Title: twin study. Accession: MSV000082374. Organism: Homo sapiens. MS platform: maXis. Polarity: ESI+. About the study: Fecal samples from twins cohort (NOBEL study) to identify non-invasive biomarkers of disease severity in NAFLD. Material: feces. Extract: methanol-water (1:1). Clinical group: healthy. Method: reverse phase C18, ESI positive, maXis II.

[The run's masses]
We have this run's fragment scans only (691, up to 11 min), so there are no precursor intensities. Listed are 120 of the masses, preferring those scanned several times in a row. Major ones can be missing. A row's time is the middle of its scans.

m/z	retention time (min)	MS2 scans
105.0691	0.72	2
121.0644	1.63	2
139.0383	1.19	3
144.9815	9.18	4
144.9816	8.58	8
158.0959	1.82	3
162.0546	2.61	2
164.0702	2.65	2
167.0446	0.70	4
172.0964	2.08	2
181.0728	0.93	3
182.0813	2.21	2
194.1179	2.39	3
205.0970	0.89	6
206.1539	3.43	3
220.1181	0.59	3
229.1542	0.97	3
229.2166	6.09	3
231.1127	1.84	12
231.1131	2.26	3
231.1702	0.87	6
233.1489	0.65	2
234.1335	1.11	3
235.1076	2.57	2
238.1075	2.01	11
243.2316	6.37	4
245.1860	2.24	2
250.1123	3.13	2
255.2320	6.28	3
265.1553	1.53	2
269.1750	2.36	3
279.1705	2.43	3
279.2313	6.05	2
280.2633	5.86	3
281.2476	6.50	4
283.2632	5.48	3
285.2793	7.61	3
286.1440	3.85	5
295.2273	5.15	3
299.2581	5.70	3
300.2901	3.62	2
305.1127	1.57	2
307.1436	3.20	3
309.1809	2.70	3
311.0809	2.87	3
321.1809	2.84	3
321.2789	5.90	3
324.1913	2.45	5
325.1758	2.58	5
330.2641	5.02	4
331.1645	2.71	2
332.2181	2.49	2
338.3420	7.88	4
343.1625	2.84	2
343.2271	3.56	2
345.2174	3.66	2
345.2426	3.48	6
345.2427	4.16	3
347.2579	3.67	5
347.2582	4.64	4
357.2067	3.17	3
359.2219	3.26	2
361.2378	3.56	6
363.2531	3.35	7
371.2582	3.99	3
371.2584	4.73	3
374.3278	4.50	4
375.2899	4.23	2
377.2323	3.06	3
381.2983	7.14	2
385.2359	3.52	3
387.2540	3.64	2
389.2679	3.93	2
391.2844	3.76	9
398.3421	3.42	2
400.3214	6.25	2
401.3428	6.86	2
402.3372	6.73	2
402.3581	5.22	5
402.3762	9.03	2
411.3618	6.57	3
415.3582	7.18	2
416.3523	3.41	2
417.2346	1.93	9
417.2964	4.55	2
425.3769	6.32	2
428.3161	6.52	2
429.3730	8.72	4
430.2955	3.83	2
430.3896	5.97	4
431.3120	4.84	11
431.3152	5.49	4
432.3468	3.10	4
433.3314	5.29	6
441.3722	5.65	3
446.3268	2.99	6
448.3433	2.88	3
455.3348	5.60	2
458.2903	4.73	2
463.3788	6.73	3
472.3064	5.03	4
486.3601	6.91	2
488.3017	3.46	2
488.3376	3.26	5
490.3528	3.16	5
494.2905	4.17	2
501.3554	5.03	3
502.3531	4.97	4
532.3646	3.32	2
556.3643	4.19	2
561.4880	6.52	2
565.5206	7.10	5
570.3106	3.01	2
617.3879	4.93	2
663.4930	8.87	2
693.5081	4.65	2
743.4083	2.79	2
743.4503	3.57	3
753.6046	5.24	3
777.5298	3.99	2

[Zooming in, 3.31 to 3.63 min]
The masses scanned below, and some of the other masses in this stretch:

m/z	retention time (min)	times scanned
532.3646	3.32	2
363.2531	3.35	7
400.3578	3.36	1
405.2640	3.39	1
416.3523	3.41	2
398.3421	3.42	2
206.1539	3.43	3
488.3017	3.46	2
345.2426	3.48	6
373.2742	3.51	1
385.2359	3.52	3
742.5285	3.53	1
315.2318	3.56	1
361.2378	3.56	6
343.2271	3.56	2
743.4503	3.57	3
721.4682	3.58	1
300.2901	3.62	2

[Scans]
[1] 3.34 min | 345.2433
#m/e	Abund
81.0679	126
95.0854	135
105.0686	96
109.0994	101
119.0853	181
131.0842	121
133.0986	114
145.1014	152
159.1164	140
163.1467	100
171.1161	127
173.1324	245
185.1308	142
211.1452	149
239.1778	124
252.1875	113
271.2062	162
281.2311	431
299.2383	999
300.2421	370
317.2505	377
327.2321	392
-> Fragments: 327.2321 C22H31O2+, 299.2383 C21H31O+, 173.1324 C13H17+, 119.0853 C9H11+. Ion formula C22H33O3+; adduct and structure open.

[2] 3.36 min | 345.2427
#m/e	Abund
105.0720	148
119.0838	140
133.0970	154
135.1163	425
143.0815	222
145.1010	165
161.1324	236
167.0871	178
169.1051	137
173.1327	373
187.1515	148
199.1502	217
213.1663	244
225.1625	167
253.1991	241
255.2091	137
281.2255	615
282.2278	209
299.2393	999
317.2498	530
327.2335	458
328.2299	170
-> Ion formula C22H33O3+; adduct and structure open. A better scan would help confirm this.

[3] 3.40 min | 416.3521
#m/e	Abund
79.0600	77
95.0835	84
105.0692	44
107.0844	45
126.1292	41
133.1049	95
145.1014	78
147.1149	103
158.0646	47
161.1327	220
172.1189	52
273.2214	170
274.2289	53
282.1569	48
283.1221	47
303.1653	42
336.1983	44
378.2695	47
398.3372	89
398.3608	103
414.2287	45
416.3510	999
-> Assigned product ions: 273.2214 C19H29O+, 161.1327 C12H17+. [M+H]+ of C27H45NO2; best candidate, uncertain: Tomatidine, CC1CCC2(NC1)OC1CC3C4CCC5CC(O)CCC5(C)C4CCC3(C)C1C2C.

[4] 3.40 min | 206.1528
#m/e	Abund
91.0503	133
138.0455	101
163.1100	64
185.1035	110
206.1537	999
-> Ion formula C13H20NO+; adduct and structure open. A better scan would help confirm this.

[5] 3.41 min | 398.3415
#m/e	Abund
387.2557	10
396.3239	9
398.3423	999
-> Ion formula C27H44NO+; adduct and structure open. A better scan would help confirm this.

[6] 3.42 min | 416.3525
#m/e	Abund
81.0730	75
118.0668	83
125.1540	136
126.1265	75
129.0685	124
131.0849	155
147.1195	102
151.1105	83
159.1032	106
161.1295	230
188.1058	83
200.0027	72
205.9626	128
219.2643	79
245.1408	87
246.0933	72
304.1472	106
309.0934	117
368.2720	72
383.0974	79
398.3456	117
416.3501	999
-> Peaks explained: 188.1058 C12H14NO+, 151.1105 C10H15O+, 131.0849 C10H11+. Ion formula probably C27H46NO2+.

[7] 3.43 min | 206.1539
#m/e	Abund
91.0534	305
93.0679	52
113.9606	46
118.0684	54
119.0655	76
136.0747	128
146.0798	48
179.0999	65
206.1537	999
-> Assigned product ions: 136.0747 C8H10NO+, 91.0534 C7H7+. C13H20NO+; most likely C13H19NO as [M+H]+. No structure assigned.
Structure candidates for C13H19NO [M+H]+, most likely first:
  N-(2-methylbutyl)-2-phenylacetamide, CCC(C)CNC(=O)Cc1ccccc1 0.09
  N-pentan-2-yl-2-phenylacetamide, CCCC(C)NC(=O)Cc1ccccc1 0.04
  N-pentyl-2-phenylacetamide, CCCCCNC(=O)Cc1ccccc1 0.03
  none of these 0.84

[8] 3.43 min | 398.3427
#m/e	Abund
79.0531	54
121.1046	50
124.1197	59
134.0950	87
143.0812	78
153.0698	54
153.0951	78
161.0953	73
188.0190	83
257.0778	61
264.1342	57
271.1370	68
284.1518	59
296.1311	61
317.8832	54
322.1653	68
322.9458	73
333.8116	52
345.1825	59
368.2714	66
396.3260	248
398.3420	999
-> Ion formula probably C27H44NO+. A better scan would help confirm this.

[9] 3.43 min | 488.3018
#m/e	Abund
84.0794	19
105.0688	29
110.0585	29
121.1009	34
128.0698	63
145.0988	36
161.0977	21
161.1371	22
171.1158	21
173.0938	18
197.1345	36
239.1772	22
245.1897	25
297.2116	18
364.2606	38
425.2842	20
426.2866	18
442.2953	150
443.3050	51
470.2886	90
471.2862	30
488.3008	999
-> Assigned ions: 470.2886 C28H40NO5+, 442.2953 C27H40NO4+, 128.0698 C6H10NO2+, 121.1009 C9H13+. Ion formula probably C28H42NO6+.

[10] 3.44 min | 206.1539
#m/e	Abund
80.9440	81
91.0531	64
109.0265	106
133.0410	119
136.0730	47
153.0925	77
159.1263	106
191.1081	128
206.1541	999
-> Ion formula C13H20NO+; adduct and structure open. A better scan would help confirm this.

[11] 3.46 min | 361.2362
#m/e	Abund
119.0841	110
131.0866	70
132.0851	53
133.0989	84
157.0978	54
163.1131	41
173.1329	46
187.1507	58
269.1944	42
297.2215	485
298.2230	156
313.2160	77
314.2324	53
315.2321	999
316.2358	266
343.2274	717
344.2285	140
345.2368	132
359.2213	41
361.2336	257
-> C22H33O4+; most likely C22H32O4 as [M+H]+. No structure assigned. A better scan would help confirm this.
Structure candidates for C22H32O4 [M+H]+, most likely first:
  CC(C(=O)O)C1CCC2C3CCC4CC5CCC4(C)C3(O5)C(=O)CC12C 0.10
  9alpha-hydroxy-3-oxo-23,24-bisnorchol-4-en-22-oate, CC(C(=O)O)C1CCC2C3CCC4=CC(=O)CCC4(C)C3(O)CCC12C 0.05
  none of these 0.85

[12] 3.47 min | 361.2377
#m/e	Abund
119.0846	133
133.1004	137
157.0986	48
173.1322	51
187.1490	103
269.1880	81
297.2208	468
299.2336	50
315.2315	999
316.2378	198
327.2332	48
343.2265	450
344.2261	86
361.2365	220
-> Peaks explained: 315.2315 C21H31O2+, 297.2208 C21H29O+. C22H33O4+; most likely C22H32O4 as [M+H]+. No structure assigned.
Structure candidates for C22H32O4 [M+H]+, most likely first:
  CC(C(=O)O)C1CCC2C3CCC4CC5CCC4(C)C3(O5)C(=O)CC12C 0.10
  CC(=O)C1(O)CCC2C3CC=C4CC(OC=O)CCC4(C)C3CCC21C 0.03
  CC(=O)C1(C(=O)O)CCC2C3CC=C4CC(O)CCC4(C)C3CCC21C 0.03
  none of these 0.84

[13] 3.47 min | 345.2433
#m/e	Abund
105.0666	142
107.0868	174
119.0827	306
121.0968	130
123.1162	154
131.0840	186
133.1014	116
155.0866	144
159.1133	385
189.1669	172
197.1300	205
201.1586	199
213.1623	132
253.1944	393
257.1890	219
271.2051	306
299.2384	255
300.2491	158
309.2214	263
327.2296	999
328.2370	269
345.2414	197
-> Ion formula C22H33O3+; adduct and structure open. A better scan would help confirm this.

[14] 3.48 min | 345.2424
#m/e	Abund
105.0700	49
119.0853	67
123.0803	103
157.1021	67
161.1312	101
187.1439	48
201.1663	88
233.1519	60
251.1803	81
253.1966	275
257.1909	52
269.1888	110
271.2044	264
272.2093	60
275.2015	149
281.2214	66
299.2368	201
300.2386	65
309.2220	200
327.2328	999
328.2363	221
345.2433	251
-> Ion formula C22H33O3+; adduct and structure open. A better scan would help confirm this.

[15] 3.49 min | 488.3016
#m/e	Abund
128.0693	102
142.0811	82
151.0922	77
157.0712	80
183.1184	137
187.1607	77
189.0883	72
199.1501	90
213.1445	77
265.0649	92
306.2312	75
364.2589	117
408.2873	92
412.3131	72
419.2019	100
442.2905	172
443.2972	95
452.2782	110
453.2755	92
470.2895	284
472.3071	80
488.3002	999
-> Ion formula probably C28H42NO6+. A better scan would help confirm this.

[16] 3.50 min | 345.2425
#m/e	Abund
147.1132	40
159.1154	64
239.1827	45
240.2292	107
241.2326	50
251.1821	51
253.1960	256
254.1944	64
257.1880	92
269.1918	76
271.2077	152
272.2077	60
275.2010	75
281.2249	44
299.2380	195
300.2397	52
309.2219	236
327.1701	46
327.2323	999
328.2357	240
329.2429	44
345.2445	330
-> Ion formula C22H33O3+; adduct and structure open. A better scan would help confirm this.

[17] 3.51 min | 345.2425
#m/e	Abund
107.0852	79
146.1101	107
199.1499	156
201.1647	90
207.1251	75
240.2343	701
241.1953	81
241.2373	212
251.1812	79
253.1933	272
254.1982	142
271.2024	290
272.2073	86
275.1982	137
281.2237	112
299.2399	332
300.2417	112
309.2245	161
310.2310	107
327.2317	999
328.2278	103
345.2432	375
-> Ion formula C22H33O3+; adduct and structure open. A better scan would help confirm this.

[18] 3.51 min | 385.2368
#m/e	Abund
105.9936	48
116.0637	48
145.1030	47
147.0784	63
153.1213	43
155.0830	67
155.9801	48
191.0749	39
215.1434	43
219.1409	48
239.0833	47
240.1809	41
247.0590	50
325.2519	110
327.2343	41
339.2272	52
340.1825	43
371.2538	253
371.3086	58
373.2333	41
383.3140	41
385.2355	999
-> Ion formula C22H34NaO4+; adduct and structure open. Another ion of the same compound would help confirm this.

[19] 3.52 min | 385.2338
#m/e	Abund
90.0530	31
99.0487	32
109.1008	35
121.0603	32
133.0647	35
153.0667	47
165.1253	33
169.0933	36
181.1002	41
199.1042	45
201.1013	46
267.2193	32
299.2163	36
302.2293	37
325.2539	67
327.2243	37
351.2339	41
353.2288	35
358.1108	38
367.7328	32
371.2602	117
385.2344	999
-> Ion formula probably C22H34NaO4+. Another ion of the same compound would help confirm this.

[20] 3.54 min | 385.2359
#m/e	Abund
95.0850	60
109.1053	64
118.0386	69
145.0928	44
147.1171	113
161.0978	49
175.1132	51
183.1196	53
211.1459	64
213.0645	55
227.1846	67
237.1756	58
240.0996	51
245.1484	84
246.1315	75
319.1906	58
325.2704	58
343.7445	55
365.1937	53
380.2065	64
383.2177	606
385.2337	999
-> Ion formula C24H33O4+; adduct and structure open. A better scan would help confirm this.

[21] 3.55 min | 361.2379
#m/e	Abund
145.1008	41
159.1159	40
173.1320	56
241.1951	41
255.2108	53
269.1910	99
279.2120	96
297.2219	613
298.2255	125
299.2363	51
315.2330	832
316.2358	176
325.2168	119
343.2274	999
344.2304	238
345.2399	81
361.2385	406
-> Fragment formulas: 343.2274 C22H31O3+, 325.2168 C22H29O2+, 315.2330 C21H31O2+, 297.2219 C21H29O+, 279.2120 C21H27+, 269.1910 C19H25O+. Ion formula C22H33O4+; adduct and structure open.

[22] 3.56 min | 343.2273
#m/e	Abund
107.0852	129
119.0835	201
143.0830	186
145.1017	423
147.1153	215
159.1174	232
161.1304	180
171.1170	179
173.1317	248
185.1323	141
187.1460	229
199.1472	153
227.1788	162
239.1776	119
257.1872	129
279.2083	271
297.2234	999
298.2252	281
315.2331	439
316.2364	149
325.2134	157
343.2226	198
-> Appears at about the same time as scan 11, and together they fit one molecule, C22H32O4, as [M+H]+ there and [M+H-H2O]+ here. So this ion is probably C22H31O3+.

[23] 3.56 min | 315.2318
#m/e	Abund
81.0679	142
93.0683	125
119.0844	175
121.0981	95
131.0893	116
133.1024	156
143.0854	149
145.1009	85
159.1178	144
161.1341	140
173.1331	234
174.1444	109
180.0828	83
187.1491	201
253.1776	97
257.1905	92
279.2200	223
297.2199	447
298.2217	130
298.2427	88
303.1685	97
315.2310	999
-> Assigned ions: 297.2199 C21H29O+, 173.1331 C13H17+, 119.0844 C9H11+. Ion formula C21H31O2+; adduct and structure open.

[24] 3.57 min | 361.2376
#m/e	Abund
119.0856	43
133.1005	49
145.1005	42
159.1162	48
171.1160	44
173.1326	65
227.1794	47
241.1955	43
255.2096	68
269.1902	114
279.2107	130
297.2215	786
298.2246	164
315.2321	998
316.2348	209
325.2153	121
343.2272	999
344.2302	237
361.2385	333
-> Fragments: 343.2272 C22H31O3+, 315.2321 C21H31O2+. Ion formula C22H33O4+; adduct and structure open.

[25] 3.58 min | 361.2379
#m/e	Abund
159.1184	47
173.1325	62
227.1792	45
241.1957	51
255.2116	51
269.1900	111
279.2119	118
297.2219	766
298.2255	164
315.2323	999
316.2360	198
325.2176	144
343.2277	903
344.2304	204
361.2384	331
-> Fragment formulas: 343.2277 C22H31O3+, 315.2323 C21H31O2+, 297.2219 C21H29O+. Ion formula C22H33O4+; adduct and structure open.

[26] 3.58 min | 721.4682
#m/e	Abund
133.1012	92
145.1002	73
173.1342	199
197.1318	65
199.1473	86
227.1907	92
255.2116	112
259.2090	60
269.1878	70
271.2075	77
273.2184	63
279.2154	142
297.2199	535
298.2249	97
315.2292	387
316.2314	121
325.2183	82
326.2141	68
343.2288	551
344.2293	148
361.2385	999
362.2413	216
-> Elutes with scan 11, and together they fit one molecule, C22H32O4, as [M+H]+ there and [2M+H]+ here. The ion is then C44H65O8+.

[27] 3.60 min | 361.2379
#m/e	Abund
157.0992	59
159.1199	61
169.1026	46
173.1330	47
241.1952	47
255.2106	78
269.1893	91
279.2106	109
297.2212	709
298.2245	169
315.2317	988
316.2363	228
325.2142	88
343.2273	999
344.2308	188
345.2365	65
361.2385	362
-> Assigned product ions: 343.2273 C22H31O3+, 315.2317 C21H31O2+, 297.2212 C21H29O+, 279.2106 C21H27+. Ion formula C22H33O4+; adduct and structure open.

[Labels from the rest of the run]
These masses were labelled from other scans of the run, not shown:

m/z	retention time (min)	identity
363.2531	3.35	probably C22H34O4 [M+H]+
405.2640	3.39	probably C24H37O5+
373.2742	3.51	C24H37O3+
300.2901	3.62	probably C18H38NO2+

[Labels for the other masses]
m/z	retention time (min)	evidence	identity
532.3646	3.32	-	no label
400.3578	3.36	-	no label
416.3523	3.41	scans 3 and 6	tentatively Tomatidine, C27H45NO2 [M+H]+
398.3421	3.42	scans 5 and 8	probably C27H44NO+
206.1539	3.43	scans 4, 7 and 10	probably C13H19NO [M+H]+
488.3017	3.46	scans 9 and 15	tentatively C28H42NO6+
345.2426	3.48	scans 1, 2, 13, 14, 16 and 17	C22H33O3+
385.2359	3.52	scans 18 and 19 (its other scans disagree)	probably C22H34NaO4+
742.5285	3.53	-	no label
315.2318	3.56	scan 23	probably C21H31O2+
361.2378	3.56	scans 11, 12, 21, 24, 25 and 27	probably C22H32O4 [M+H]+
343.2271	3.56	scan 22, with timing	probably [M+H-H2O]+ of the molecule that gives 361.2378 (C22H32O4)
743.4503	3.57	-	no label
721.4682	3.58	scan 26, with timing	probably [2M+H]+ of the molecule that gives 361.2378 (C22H32O4)

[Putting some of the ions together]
- At 3.56 min, 3 masses probably come from one molecule, C22H32O4: 361.2378 [M+H]+, 343.2271 [M+H-H2O]+ and 721.4682 [2M+H]+.